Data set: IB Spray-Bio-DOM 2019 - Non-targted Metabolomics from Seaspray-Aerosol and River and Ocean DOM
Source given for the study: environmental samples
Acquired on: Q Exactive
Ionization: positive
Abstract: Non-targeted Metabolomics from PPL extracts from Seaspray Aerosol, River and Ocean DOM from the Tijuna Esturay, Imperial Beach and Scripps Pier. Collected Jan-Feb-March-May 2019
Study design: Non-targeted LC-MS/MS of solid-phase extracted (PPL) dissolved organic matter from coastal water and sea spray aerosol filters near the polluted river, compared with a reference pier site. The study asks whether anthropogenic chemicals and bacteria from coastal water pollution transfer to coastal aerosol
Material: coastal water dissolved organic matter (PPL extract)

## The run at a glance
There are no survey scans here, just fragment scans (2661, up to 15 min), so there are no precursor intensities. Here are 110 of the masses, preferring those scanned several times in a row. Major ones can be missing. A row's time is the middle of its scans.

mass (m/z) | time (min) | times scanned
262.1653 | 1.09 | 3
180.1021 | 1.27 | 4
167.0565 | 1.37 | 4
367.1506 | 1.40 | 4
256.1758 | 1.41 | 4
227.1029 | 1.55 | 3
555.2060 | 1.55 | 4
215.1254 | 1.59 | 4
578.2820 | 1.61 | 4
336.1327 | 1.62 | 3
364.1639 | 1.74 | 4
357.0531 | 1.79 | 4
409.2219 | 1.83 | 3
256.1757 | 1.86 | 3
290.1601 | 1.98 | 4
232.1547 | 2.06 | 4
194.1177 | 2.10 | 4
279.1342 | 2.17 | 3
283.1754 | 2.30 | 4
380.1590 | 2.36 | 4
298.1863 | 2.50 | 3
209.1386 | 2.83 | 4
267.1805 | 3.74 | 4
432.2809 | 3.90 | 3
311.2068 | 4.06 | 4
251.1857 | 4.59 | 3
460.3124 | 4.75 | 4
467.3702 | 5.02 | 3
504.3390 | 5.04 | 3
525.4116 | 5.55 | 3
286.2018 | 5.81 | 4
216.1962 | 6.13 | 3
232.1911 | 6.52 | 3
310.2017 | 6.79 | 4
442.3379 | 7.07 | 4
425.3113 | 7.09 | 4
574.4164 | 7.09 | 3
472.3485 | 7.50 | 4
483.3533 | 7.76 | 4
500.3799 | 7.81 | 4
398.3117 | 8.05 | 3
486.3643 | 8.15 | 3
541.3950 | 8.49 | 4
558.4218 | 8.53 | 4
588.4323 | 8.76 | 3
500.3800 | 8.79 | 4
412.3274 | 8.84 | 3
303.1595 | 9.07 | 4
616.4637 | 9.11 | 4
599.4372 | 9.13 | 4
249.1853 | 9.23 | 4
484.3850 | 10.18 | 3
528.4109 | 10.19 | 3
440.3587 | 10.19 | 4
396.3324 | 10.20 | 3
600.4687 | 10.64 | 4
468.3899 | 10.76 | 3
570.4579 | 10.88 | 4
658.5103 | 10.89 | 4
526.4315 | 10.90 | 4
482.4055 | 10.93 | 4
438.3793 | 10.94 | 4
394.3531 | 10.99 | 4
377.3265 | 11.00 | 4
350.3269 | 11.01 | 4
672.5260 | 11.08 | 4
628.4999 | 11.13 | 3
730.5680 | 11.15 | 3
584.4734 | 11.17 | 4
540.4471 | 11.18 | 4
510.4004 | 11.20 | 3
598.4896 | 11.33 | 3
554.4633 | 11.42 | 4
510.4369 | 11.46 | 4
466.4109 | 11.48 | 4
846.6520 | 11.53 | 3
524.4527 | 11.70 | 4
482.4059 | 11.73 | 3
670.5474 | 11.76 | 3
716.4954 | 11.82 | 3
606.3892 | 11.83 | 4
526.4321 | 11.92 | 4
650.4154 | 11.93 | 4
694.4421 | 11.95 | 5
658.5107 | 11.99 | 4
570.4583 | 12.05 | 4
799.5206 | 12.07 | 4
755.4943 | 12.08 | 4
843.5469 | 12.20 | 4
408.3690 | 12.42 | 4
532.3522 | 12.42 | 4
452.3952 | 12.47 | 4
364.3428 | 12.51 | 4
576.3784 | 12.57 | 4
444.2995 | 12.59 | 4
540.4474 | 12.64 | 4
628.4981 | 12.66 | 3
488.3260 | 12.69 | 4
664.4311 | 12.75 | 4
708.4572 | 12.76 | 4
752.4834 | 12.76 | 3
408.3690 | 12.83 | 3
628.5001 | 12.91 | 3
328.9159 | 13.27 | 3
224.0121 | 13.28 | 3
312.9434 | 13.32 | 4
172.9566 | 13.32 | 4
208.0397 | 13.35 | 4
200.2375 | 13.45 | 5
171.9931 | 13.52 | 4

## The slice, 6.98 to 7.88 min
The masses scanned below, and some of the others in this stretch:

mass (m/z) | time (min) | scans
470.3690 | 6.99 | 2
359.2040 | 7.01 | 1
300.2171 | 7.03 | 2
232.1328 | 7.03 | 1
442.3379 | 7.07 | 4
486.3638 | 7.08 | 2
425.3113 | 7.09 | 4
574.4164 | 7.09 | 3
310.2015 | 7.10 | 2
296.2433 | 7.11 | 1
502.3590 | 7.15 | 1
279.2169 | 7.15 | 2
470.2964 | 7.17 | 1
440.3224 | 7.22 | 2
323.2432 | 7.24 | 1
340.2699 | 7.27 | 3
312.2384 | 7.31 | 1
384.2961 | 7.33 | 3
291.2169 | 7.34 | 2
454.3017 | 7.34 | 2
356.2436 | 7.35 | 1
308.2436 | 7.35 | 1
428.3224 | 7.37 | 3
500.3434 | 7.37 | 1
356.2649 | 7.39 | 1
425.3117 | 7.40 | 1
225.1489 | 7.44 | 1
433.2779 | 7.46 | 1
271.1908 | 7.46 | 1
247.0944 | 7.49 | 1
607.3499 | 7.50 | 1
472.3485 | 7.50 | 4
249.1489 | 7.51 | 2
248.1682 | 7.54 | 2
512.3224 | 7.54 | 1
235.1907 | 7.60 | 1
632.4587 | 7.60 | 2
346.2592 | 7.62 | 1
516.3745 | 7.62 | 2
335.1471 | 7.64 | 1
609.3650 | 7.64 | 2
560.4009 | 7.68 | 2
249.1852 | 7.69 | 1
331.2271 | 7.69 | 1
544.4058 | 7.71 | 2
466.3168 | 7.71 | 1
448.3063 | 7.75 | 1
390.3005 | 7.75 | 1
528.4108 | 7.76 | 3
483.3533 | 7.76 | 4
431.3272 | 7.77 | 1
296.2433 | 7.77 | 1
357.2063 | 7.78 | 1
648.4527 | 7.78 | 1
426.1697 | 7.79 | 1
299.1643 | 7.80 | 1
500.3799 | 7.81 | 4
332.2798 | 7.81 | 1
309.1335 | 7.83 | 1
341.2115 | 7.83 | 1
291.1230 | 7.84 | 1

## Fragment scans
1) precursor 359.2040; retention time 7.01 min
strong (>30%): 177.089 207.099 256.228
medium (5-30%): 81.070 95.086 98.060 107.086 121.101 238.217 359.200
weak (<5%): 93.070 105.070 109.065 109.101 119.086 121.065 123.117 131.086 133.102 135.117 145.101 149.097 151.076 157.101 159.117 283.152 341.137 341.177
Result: The ion is C14H27N6O5+. This scan alone may not settle the call.

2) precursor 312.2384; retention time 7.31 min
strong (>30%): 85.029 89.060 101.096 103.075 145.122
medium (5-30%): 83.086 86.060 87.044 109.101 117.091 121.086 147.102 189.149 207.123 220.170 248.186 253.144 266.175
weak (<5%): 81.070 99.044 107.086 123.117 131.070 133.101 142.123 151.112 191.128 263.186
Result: C14H34NO6+; most likely C14H30O6 as [M+NH4]+. No structure assigned.
Chance of each structure for C14H30O6 [M+NH4]+:
1-[2-[2-[2-(2,2-dimethoxyethoxy)ethoxy]ethoxy]ethoxy]butane, CCCCOCCOCCOCCOCC(OC)OC 0.18
something else 0.82
Peak formulas, by exact mass:
83.086 = C6H11+
85.029 = C4H5O2+
87.044 = C4H7O2+
89.060 = C4H9O2+
101.096 = C6H13O+
103.075 = C5H11O2+
109.101 = C8H13+
117.091 = C6H13O2+
121.086 = C5H13O3+ loss of C9H21NO3
123.117 = C9H15+
145.122 = C8H17O2+
147.102 = C7H15O3+
151.112 = C10H15O+
248.186 = C12H26NO4+
263.186 = C13H27O5+

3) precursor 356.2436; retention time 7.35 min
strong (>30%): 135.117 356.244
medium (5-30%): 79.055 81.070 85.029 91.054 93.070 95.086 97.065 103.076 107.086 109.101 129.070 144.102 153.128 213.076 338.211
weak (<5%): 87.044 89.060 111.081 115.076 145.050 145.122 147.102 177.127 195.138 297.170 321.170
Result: C19H34NO5+; most likely C19H33NO5 as [M+H]+. No structure assigned.
Peak formulas, by exact mass:
79.055 = C6H7+
81.070 = C6H9+
85.029 = C4H5O2+
87.044 = C4H7O2+
91.054 = C7H7+
93.070 = C7H9+
95.086 = C7H11+
97.065 = C6H9O+
103.076 = C5H11O2+
107.086 = C8H11+
109.101 = C8H13+
111.081 = C7H11O+
115.076 = C6H11O2+
129.070 = C10H9+
135.117 = C10H15+
144.102 = C7H14NO2+
145.050 = C6H9O4+
145.122 = C8H17O2+
147.102 = C7H15O3+
153.128 = C10H17O+
177.127 = C12H17O+ loss of C7H17NO4
213.076 = C10H13O5+ loss of C9H21N
297.170 = C16H25O5+ loss of C3H9N
356.244 = C19H34NO5+ precursor

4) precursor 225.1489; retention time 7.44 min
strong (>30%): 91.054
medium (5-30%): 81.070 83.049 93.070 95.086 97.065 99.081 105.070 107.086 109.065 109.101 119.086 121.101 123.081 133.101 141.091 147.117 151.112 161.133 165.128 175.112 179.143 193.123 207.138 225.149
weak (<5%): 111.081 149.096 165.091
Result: Tentative: Methyl jasmonate (C13H20O3, [M+H]+), CCC=CCC1C(=O)CCC1CC(=O)OC, or a close isomer. Belongs to Lipids and lipid-like molecules > Fatty Acyls.
Peak formulas, by exact mass:
81.070 = C6H9+ loss of C7H12O3
83.049 = C5H7O+ loss of C8H14O2
91.054 = C7H7+ loss of C6H14O3
93.070 = C7H9+ loss of C6H12O3
95.086 = C7H11+ loss of C6H10O3
97.065 = C6H9O+ loss of C7H12O2
105.070 = C8H9+ loss of C5H12O3
107.086 = C8H11+ loss of C5H10O3
109.065 = C7H9O+ loss of C6H12O2
109.101 = C8H13+ loss of C5H8O3
111.081 = C7H11O+ loss of C6H10O2
119.086 = C9H11+ loss of C4H10O3
121.101 = C9H13+ loss of C4H8O3
123.081 = C8H11O+ loss of C5H10O2
147.117 = C11H15+ loss of C2H6O3
149.096 = C10H13O+ loss of C3H8O2
151.112 = C10H15O+ loss of C3H6O2
161.133 = C12H17+ loss of CH2O2 + H2O
165.091 = C10H13O2+ loss of C3H8O
165.128 = C11H17O+ loss of C2H4O2
175.112 = C12H15O+
193.123 = C12H17O2+ loss of CH4O
207.138 = C13H19O2+ loss of H2O
225.149 = C13H21O3+ precursor

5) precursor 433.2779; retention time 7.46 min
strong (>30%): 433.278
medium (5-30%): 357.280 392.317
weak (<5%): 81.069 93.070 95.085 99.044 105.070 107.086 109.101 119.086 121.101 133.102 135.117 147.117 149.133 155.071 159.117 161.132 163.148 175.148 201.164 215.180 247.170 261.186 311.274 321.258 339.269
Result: Tentative composition C20H42NaO8+. Another ion of the same compound would help confirm this.

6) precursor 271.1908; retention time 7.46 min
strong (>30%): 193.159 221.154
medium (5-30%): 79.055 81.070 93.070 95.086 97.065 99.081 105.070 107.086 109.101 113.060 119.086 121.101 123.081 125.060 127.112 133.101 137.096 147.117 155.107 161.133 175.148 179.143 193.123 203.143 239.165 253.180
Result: Tentatively the lipid FA 14:2;O2 methyl ester (C15H26O4, [M+H]+).
Peak formulas, by exact mass:
79.055 = C6H7+ loss of C9H20O4
81.070 = C6H9+ loss of C9H18O4
93.070 = C7H9+ loss of C8H18O4
95.086 = C7H11+ loss of C8H16O4
97.065 = C6H9O+ loss of C9H18O3
99.081 = C6H11O+ loss of C9H16O3
105.070 = C8H9+
107.086 = C8H11+ loss of C7H16O4
109.101 = C8H13+ loss of C7H14O4
113.060 = C6H9O2+ loss of C9H18O2
119.086 = C9H11+
121.101 = C9H13+ loss of C6H14O4
123.081 = C8H11O+ loss of C7H16O3
125.060 = C7H9O2+ loss of C8H18O2
127.112 = C8H15O+ loss of C7H12O3
137.096 = C9H13O+ loss of C6H14O3
147.117 = C11H15+
155.107 = C9H15O2+ loss of C6H12O2
161.133 = C12H17+
175.148 = C13H19+
179.143 = C12H19O+ loss of C3H8O3
193.123 = C12H17O2+
193.159 = C13H21O+ loss of C2H6O3
203.143 = C14H19O+
221.154 = C14H21O2+
239.165 = C14H23O3+ loss of CH4O
253.180 = C15H25O3+ loss of H2O

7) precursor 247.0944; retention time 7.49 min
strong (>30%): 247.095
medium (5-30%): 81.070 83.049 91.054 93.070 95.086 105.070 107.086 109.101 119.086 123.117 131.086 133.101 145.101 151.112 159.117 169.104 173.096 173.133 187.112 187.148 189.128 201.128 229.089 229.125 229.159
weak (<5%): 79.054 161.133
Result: The ion is C12H16NaO4+. Another ion of the same compound would help confirm this.
Peak formulas, by exact mass:
79.054 = C6H7+ loss of C6H9NaO4
81.070 = C6H9+ loss of C6H7NaO4
83.049 = C5H7O+ loss of C7H9NaO3
91.054 = C7H7+ loss of C5H9NaO4
93.070 = C7H9+ loss of C5H7NaO4
95.086 = C7H11+ loss of C5H5NaO4
105.070 = C8H9+ loss of C4H7NaO4
107.086 = C8H11+ loss of C4H5NaO4
109.101 = C8H13+ loss of C4H3NaO4
119.086 = C9H11+ loss of C3H5NaO4
123.117 = C9H15+ loss of C3HNaO4
131.086 = C10H11+ loss of C2H5NaO4
145.101 = C11H13+ loss of CH3NaO4
151.112 = C10H15O+ loss of C2HNaO3
173.096 = C12H13O+
247.095 = C12H16NaO4+ precursor

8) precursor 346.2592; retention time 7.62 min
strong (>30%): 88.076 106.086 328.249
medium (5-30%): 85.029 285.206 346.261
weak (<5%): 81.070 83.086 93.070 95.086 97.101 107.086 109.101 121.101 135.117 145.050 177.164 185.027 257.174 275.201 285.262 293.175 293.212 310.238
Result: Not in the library, but it fragments like Lauryl diethanolamide (CCCCCCCCCCCC(=O)N(CCO)CCO) offset by +58.0055 = +C2H2O2. That gives C18H35NO5 ([M+H]+). The formula is firmer than the structure.
Peak formulas, by exact mass:
81.070 = C6H9+
88.076 = C4H10NO+
95.086 = C7H11+
106.086 = C4H12NO2+
107.086 = C8H11+
109.101 = C8H13+
285.206 = C16H29O4+ loss of C2H7NO
328.249 = C18H34NO4+ loss of H2O
346.261 = C18H36NO5+ precursor

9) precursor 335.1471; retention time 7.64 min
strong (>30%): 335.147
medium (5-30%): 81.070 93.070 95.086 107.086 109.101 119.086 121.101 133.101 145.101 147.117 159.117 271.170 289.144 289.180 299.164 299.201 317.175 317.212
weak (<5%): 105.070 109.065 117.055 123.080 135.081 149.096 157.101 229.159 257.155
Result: Tentative composition C16H24NaO6+. Another ion of the same compound would help confirm this.
Peak formulas, by exact mass:
81.070 = C6H9+
93.070 = C7H9+
95.086 = C7H11+
105.070 = C8H9+
107.086 = C8H11+
109.065 = C7H9O+
109.101 = C8H13+
117.055 = C5H9O3+
119.086 = C9H11+
121.101 = C9H13+
123.080 = C8H11O+
135.081 = C9H11O+
145.101 = C11H13+ loss of C5H11NaO6
147.117 = C11H15+ loss of C5H9NaO6
149.096 = C10H13O+ loss of C6H11NaO5
157.101 = C12H13+
159.117 = C12H15+ loss of C4H9NaO6
335.147 = C16H24NaO6+ precursor

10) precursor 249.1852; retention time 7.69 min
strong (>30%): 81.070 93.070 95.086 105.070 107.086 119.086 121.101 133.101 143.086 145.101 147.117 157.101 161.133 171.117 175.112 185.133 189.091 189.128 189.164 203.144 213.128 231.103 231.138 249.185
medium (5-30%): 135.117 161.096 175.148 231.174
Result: The ion is C16H25O2+.
Peak formulas, by exact mass:
81.070 = C6H9+ loss of C10H16O2
93.070 = C7H9+ loss of C9H16O2
95.086 = C7H11+ loss of C9H14O2
105.070 = C8H9+ loss of C8H16O2
107.086 = C8H11+ loss of C8H14O2
119.086 = C9H11+ loss of C7H14O2
121.101 = C9H13+ loss of C7H12O2
135.117 = C10H15+ loss of C6H10O2
145.101 = C11H13+ loss of C5H12O2
147.117 = C11H15+ loss of C5H10O2
161.096 = C11H13O+ loss of C5H12O
161.133 = C12H17+ loss of C4H8O2
171.117 = C13H15+
175.112 = C12H15O+ loss of C4H10O
175.148 = C13H19+ loss of C3H6O2
185.133 = C14H17+
189.128 = C13H17O+ loss of C3H8O
189.164 = C14H21+ loss of C2H4O2
203.144 = C14H19O+ loss of C2H6O
231.174 = C16H23O+ loss of H2O
249.185 = C16H25O2+ precursor

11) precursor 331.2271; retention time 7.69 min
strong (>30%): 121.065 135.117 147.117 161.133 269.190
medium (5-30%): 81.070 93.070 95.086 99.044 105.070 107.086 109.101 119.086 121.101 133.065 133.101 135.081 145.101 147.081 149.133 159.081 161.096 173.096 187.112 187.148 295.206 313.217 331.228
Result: Level 3: related to the [M+H]+ ion of Boldenone, CC12C=CC(=O)C=C1CCC1C2CCC2(C)C(O)CCC12, with +C2H4O (+44.0262 Da). Ion C21H31O3+, neutral C21H30O3. Treat the relationship as a lead only.
Peak formulas, by exact mass:
81.070 = C6H9+
93.070 = C7H9+
95.086 = C7H11+
105.070 = C8H9+
107.086 = C8H11+
109.101 = C8H13+
119.086 = C9H11+
121.065 = C8H9O+
121.101 = C9H13+
133.065 = C9H9O+ loss of C12H22O2
135.081 = C9H11O+ loss of C12H20O2
135.117 = C10H15+ loss of C11H16O3
147.081 = C10H11O+ loss of C11H20O2
147.117 = C11H15+ loss of C10H16O3
149.133 = C11H17+ loss of C10H14O3
159.081 = C11H11O+ loss of C10H20O2
161.096 = C11H13O+ loss of C10H18O2
161.133 = C12H17+ loss of C9H14O3
173.096 = C12H13O+ loss of C9H18O2
187.112 = C13H15O+ loss of C8H16O2
269.190 = C19H25O+ loss of C2H6O2
295.206 = C21H27O+ loss of 2 H2O
313.217 = C21H29O2+ loss of H2O
331.228 = C21H31O3+ precursor

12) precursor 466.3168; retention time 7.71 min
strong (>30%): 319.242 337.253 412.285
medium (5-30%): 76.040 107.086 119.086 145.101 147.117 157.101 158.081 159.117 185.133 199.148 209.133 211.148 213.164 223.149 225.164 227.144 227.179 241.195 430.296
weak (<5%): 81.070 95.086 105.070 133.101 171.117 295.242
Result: [M+H]+ of glycocholic acid (C26H43NO6); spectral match. CC(CCC(O)=NCC(=O)O)C1CCC2C3C(O)CC4CC(O)CCC4(C)C3CC(O)C12C.
Peak formulas, by exact mass:
76.040 = C2H6NO2+
81.070 = C6H9+
95.086 = C7H11+
105.070 = C8H9+
107.086 = C8H11+
119.086 = C9H11+
145.101 = C11H13+
147.117 = C11H15+
157.101 = C12H13+
158.081 = C7H12NO3+ (*C(C)CCC(O)=NCC(=O)O)
159.117 = C12H15+
171.117 = C13H15+
185.133 = C14H17+
199.148 = C15H19+
209.133 = C16H17+
211.148 = C16H19+
213.164 = C16H21+
223.149 = C17H19+
225.164 = C17H21+
227.144 = C16H19O+
227.179 = C17H23+
241.195 = C18H25+
319.242 = C24H31+
337.253 = C24H33O+
412.285 = C26H38NO3+ loss of 3 H2O
430.296 = C26H40NO4+ loss of 2 H2O

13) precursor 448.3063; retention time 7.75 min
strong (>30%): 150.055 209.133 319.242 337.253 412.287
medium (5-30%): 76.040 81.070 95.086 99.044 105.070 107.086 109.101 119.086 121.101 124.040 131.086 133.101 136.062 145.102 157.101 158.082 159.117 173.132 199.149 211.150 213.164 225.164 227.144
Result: Comes out with scan 12, and together they fit one molecule, C26H43NO6, as [M+H]+ there and [M+H-H2O]+ here. Tentatively glycocholic acid, CC(CCC(=O)NCC(=O)O)C1CCC2C3C(O)CC4CC(O)CCC4(C)C3CC(O)C12C (C26H43NO6, [M+H-H2O]+). Class: Steroids and steroid derivatives.
Chance of each structure for C26H43NO6 [M+H-H2O]+:
glycocholic acid, CC(CCC(=O)NCC(=O)O)C1CCC2C3C(O)CC4CC(O)CCC4(C)C3CC(O)C12C 0.60
CC(CCC(=O)NCC(=O)O)C1CCC2C3(O)CCC4CC(O)CCC4(C)C3CC(O)C12C 0.05
something else 0.35
Peak formulas, by exact mass:
76.040 = C2H6NO2+
81.070 = C6H9+
95.086 = C7H11+
99.044 = C5H7O2+
105.070 = C8H9+
107.086 = C8H11+
109.101 = C8H13+
119.086 = C9H11+
121.101 = C9H13+
124.040 = C6H6NO2+
131.086 = C10H11+
145.102 = C11H13+
150.055 = C8H8NO2+
157.101 = C12H13+
158.082 = C7H12NO3+
159.117 = C12H15+
173.132 = C13H17+
199.149 = C15H19+
209.133 = C16H17+
213.164 = C16H21+
225.164 = C17H21+
227.144 = C16H19O+
319.242 = C24H31+
337.253 = C24H33O+

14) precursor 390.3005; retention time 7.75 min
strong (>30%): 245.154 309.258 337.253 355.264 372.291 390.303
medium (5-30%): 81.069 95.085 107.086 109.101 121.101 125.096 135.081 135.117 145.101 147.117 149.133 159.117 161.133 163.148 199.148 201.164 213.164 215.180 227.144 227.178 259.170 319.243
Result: The ion is C24H40NO3+. Class: Steroids and steroid derivatives.
Peak formulas, by exact mass:
81.069 = C6H9+
107.086 = C8H11+
109.101 = C8H13+
121.101 = C9H13+
125.096 = C8H13O+
135.081 = C9H11O+
135.117 = C10H15+
145.101 = C11H13+
147.117 = C11H15+
149.133 = C11H17+
159.117 = C12H15+
161.133 = C12H17+
163.148 = C12H19+
199.148 = C15H19+ loss of C9H21NO3
201.164 = C15H21+ loss of C9H19NO3
213.164 = C16H21+ loss of C8H19NO3
215.180 = C16H23+ loss of C8H17NO3
245.154 = C16H21O2+ loss of C8H19NO
259.170 = C17H23O2+ loss of C7H17NO
309.258 = C23H33+
319.243 = C24H31+
337.253 = C24H33O+ loss of 2 H2O + NH3
355.264 = C24H35O2+ loss of H2O + NH3
372.291 = C24H38NO2+ loss of H2O
390.303 = C24H40NO3+ precursor

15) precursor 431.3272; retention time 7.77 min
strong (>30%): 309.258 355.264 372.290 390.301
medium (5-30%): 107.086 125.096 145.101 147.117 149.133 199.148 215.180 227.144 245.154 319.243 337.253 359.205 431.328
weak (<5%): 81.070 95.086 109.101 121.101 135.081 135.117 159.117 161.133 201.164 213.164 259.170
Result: The ion is C26H43N2O3+. Another ion of the same compound would help confirm this.
Peak formulas, by exact mass:
81.070 = C6H9+
95.086 = C7H11+
107.086 = C8H11+
125.096 = C8H13O+
145.101 = C11H13+
147.117 = C11H15+
149.133 = C11H17+
199.148 = C15H19+
215.180 = C16H23+
227.144 = C16H19O+
245.154 = C16H21O2+ loss of C10H22N2O
309.258 = C23H33+ loss of C3H10N2O3
319.243 = C24H31+
337.253 = C24H33O+
355.264 = C24H35O2+ loss of C2H8N2O
372.290 = C24H38NO2+ loss of C2H5NO
390.301 = C24H40NO3+ loss of C2H3N
431.328 = C26H43N2O3+ precursor

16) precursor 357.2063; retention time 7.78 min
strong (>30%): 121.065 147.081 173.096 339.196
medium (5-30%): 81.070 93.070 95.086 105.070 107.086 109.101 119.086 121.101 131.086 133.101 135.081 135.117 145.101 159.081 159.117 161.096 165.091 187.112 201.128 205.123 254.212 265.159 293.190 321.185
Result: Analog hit: 17alpha-Ethinylestradiol-3-methylether | C#CC1(O)CCC2C3CCc4cc(OC)ccc4C3CCC21C | [M+H]+ | delta +46.0055 | +CH2O2. So [M+H]+ of C22H28O4. The link is tentative.
Peak formulas, by exact mass:
81.070 = C6H9+
93.070 = C7H9+
95.086 = C7H11+
105.070 = C8H9+
107.086 = C8H11+
109.101 = C8H13+
119.086 = C9H11+
121.065 = C8H9O+
121.101 = C9H13+
131.086 = C10H11+
135.081 = C9H11O+
135.117 = C10H15+
145.101 = C11H13+
147.081 = C10H11O+
159.081 = C11H11O+ loss of C11H18O3
159.117 = C12H15+ loss of C10H14O4
161.096 = C11H13O+ loss of C11H16O3
165.091 = C10H13O2+ loss of C12H16O2
173.096 = C12H13O+ loss of C10H16O3
187.112 = C13H15O+ loss of C9H14O3
205.123 = C13H17O2+ loss of C9H12O2
265.159 = C19H21O+ loss of C3H8O3
293.190 = C21H25O+ loss of CH2O2 + H2O
339.196 = C22H27O3+ loss of H2O

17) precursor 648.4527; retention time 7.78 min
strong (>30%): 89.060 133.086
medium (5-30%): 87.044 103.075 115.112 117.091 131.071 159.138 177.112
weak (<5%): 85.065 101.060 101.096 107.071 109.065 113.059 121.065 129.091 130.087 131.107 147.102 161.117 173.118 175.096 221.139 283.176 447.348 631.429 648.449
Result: C30H66NO13+; most likely C30H62O13 as [M+NH4]+. No structure assigned.
Peak formulas, by exact mass:
87.044 = C4H7O2+
89.060 = C4H9O2+
101.060 = C5H9O2+
103.075 = C5H11O2+
115.112 = C7H15O+
117.091 = C6H13O2+
131.071 = C6H11O3+
159.138 = C9H19O2+
175.096 = C8H15O4+
177.112 = C8H17O4+
648.449 = C30H66NO13+ precursor

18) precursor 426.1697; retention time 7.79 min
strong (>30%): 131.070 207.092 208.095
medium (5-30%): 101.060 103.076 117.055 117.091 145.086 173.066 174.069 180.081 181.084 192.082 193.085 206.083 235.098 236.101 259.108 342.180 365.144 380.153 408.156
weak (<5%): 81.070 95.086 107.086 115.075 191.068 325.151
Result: C20H21FN7O3+ fits the precursor's mass; [M+H]+ of C20H20FN7O3. Structure not assigned.
Peak formulas, by exact mass:
101.060 = C5H9O2+
103.076 = C5H11O2+
107.086 = C8H11+
115.075 = C6H11O2+
117.055 = C5H9O3+
117.091 = C6H13O2+
131.070 = C6H11O3+
145.086 = C7H13O3+
180.081 = C13H10N+
206.083 = C9H9FN5+
207.092 = C14H11N2+
235.098 = C14H11N4+ loss of C6H10FN3O3
236.101 = C9H12N6O2+•
259.108 = C14H15N2O3+ loss of C6H6FN5

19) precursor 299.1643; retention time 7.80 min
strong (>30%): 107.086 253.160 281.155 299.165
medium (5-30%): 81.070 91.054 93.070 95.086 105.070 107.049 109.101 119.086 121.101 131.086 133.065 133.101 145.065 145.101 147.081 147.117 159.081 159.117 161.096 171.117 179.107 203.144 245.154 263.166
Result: The ion is C19H23O3+. Class: Steroids and steroid derivatives.
Peak formulas, by exact mass:
81.070 = C6H9+
91.054 = C7H7+
93.070 = C7H9+
95.086 = C7H11+
105.070 = C8H9+ loss of C11H14O3
107.049 = C7H7O+ loss of C12H16O2
107.086 = C8H11+ loss of C11H12O3
109.101 = C8H13+ loss of C11H10O3
119.086 = C9H11+ loss of C10H12O3
121.101 = C9H13+ loss of C10H10O3
131.086 = C10H11+ loss of C9H12O3
133.065 = C9H9O+ loss of C10H14O2
145.065 = C10H9O+ loss of C9H14O2
145.101 = C11H13+ loss of C8H10O3
147.081 = C10H11O+ loss of C9H12O2
147.117 = C11H15+ loss of C8H8O3
159.081 = C11H11O+ loss of C8H12O2
159.117 = C12H15+ loss of C7H8O3
161.096 = C11H13O+ loss of C8H10O2
171.117 = C13H15+ loss of C6H8O3
179.107 = C11H15O2+ loss of C8H8O
203.144 = C14H19O+ loss of C5H4O2
245.154 = C16H21O2+ loss of C3H2O
253.160 = C18H21O+ loss of CH2O2
281.155 = C19H21O2+ loss of H2O
299.165 = C19H23O3+ precursor

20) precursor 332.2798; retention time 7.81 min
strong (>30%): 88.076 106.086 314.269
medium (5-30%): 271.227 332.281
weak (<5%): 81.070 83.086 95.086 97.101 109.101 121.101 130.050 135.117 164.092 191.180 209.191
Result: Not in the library, but it fragments like Lauryl diethanolamide (CCCCCCCCCCCC(=O)N(CCO)CCO) offset by +44.0262 = +C2H4O. Likely C18H37NO4, observed as [M+H]+. Treat the relationship as a lead only.
Peak formulas, by exact mass:
81.070 = C6H9+
88.076 = C4H10NO+
95.086 = C7H11+
106.086 = C4H12NO2+
109.101 = C8H13+
271.227 = C16H31O3+ loss of C2H7NO
314.269 = C18H36NO3+ loss of H2O
332.281 = C18H38NO4+ precursor

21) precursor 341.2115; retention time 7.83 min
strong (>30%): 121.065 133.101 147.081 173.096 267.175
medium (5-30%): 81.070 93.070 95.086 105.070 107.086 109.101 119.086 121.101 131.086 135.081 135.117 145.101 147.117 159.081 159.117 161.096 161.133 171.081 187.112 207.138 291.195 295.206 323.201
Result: The ion is C22H29O3+. Class: Steroids and steroid derivatives.
Peak formulas, by exact mass:
81.070 = C6H9+
93.070 = C7H9+
95.086 = C7H11+
105.070 = C8H9+
107.086 = C8H11+
109.101 = C8H13+
119.086 = C9H11+
121.065 = C8H9O+
121.101 = C9H13+
131.086 = C10H11+
135.081 = C9H11O+
135.117 = C10H15+
145.101 = C11H13+ loss of C11H16O3
147.081 = C10H11O+ loss of C12H18O2
147.117 = C11H15+ loss of C11H14O3
159.081 = C11H11O+ loss of C11H18O2
159.117 = C12H15+ loss of C10H14O3
161.096 = C11H13O+ loss of C11H16O2
161.133 = C12H17+ loss of C10H12O3
171.081 = C12H11O+ loss of C10H18O2
173.096 = C12H13O+ loss of C10H16O2
187.112 = C13H15O+ loss of C9H14O2
207.138 = C13H19O2+ loss of C9H10O
267.175 = C19H23O+ loss of C3H6O2
291.195 = C18H27O3+ loss of C4H2
295.206 = C21H27O+ loss of CH2O2
323.201 = C22H27O2+ loss of H2O

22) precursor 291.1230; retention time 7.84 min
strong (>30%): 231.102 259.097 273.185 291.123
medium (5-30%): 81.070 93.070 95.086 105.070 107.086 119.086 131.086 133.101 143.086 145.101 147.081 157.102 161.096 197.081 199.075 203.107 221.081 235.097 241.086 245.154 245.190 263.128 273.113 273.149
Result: The ion is C16H19O5+.
Peak formulas, by exact mass:
81.070 = C6H9+
93.070 = C7H9+ loss of C9H10O5
95.086 = C7H11+ loss of C9H8O5
105.070 = C8H9+ loss of C8H10O5
107.086 = C8H11+ loss of C8H8O5
119.086 = C9H11+ loss of C7H8O5
131.086 = C10H11+ loss of C6H8O5
143.086 = C11H11+ loss of C5H8O5
145.101 = C11H13+ loss of C5H6O5
147.081 = C10H11O+ loss of C6H8O4
157.102 = C12H13+ loss of C4H6O5
161.096 = C11H13O+ loss of C5H6O4
197.081 = C10H13O4+ loss of C6H6O
199.075 = C13H11O2+ loss of C3H8O3
203.107 = C13H15O2+ loss of C3H4O3
221.081 = C12H13O4+ loss of C4H6O
231.102 = C14H15O3+ loss of C2H4O2
235.097 = C13H15O4+ loss of C3H4O
241.086 = C15H13O3+
259.097 = C15H15O4+ loss of CH4O
263.128 = C15H19O4+ loss of CO
273.113 = C16H17O4+ loss of H2O
291.123 = C16H19O5+ precursor

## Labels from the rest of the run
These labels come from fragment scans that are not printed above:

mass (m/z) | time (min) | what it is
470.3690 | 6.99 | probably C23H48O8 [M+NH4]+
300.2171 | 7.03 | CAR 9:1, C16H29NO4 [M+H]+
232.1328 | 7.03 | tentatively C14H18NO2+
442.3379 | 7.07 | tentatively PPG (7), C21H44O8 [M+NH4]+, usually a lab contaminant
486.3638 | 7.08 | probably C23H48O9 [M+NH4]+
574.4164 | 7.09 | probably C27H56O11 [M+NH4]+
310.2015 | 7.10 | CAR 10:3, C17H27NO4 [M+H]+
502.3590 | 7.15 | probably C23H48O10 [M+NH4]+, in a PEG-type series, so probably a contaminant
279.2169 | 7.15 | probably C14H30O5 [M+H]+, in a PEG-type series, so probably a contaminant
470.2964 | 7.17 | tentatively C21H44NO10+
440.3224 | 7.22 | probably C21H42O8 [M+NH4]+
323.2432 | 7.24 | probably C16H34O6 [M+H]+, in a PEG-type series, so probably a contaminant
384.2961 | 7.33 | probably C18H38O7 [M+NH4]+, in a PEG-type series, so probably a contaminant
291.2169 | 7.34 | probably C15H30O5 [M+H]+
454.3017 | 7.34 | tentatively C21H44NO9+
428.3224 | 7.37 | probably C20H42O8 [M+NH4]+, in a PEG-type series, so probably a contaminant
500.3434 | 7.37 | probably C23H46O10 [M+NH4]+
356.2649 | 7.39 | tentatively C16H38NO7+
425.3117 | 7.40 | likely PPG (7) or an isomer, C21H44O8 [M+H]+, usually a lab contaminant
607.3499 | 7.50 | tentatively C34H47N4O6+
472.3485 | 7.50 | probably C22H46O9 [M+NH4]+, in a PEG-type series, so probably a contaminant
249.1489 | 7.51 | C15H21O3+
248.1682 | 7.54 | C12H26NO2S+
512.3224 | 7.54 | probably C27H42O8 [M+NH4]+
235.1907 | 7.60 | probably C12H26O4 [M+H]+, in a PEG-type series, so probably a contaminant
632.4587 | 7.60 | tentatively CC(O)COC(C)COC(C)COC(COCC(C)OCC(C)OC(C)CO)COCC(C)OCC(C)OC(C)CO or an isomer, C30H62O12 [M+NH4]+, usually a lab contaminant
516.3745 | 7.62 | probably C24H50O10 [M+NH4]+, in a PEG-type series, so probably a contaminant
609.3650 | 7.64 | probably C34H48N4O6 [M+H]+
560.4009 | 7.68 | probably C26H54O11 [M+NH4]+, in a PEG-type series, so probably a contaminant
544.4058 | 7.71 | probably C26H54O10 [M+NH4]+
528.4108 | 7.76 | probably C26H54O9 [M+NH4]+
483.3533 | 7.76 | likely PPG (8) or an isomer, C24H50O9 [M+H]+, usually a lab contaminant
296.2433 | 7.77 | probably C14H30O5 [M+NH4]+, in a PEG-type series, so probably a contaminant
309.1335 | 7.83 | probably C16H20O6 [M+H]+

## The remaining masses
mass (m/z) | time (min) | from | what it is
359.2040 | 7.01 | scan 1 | probably C14H27N6O5+
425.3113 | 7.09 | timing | probably [M+H]+ of the molecule that gives 442.3379 (tentatively PPG (7)), usually a lab contaminant
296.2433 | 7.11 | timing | probably [M+NH4]+ of the molecule that gives 279.2169 (C14H30O5), in a PEG-type series, so probably a contaminant
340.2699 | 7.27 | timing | probably [M+NH4]+ of the molecule that gives 323.2432 (C16H34O6), in a PEG-type series, so probably a contaminant
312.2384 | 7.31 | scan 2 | probably C14H30O6 [M+NH4]+
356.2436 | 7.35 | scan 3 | probably C19H33NO5 [M+H]+
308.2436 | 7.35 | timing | probably [M+NH4]+ of the molecule that gives 291.2169 (C15H30O5)
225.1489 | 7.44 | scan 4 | tentatively Methyl jasmonate or an isomer, C13H20O3 [M+H]+
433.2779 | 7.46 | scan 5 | tentatively C20H42NaO8+
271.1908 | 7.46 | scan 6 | tentatively FA 14:2;O2 methyl ester, C15H26O4 [M+H]+
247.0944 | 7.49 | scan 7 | probably C12H16NaO4+
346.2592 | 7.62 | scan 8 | probably C18H35NO5 [M+H]+
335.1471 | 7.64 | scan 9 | tentatively C16H24NaO6+
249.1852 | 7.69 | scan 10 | C16H25O2+
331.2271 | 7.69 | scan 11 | probably C21H30O3 [M+H]+
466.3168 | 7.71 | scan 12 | putatively glycocholic acid, C26H43NO6 [M+H]+
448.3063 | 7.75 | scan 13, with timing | probably [M+H-H2O]+ of the molecule that gives 466.3168 (putatively glycocholic acid)
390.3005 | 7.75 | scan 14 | C24H40NO3+
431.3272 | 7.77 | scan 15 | probably C26H43N2O3+
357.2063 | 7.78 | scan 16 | probably C22H28O4 [M+H]+
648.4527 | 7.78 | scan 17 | probably C30H62O13 [M+NH4]+, in a PEG-type series, so probably a contaminant
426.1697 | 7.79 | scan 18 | probably C20H20FN7O3 [M+H]+
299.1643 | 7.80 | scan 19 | C19H23O3+
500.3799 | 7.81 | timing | probably [M+NH4]+ of the molecule that gives 483.3533 (likely PPG (8) or an isomer), usually a lab contaminant
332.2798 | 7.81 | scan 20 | probably C18H37NO4 [M+H]+
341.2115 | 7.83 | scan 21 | C22H29O3+
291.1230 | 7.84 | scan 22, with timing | probably [M+H-H2O]+ of the molecule that gives 309.1335 (C16H20O6)

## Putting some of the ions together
- At 7.07 min, 2 masses probably come from one molecule, tentatively PPG (7) (C21H44O8), usually a lab contaminant: 442.3379 [M+NH4]+ and 425.3113 [M+H]+.
- At 7.15 min, 2 masses probably come from one molecule, C14H30O5, in a PEG-type series, so probably a contaminant: 279.2169 [M+H]+ and 296.2433 [M+NH4]+.
- At 7.24 min, 2 masses probably come from one molecule, C16H34O6, in a PEG-type series, so probably a contaminant: 323.2432 [M+H]+ and 340.2699 [M+NH4]+.
- At 7.34 min, 2 masses probably come from one molecule, C15H30O5: 291.2169 [M+H]+ and 308.2436 [M+NH4]+.
- At 7.71 min, 2 masses probably come from one molecule, putatively glycocholic acid (C26H43NO6): 466.3168 [M+H]+ and 448.3063 [M+H-H2O]+.
- At 7.76 min, 2 masses probably come from one molecule, likely PPG (8) or an isomer (C24H50O9), usually a lab contaminant: 483.3533 [M+H]+ and 500.3799 [M+NH4]+.
- At 7.83 min, 2 masses probably come from one molecule, C16H20O6: 309.1335 [M+H]+ and 291.1230 [M+H-H2O]+.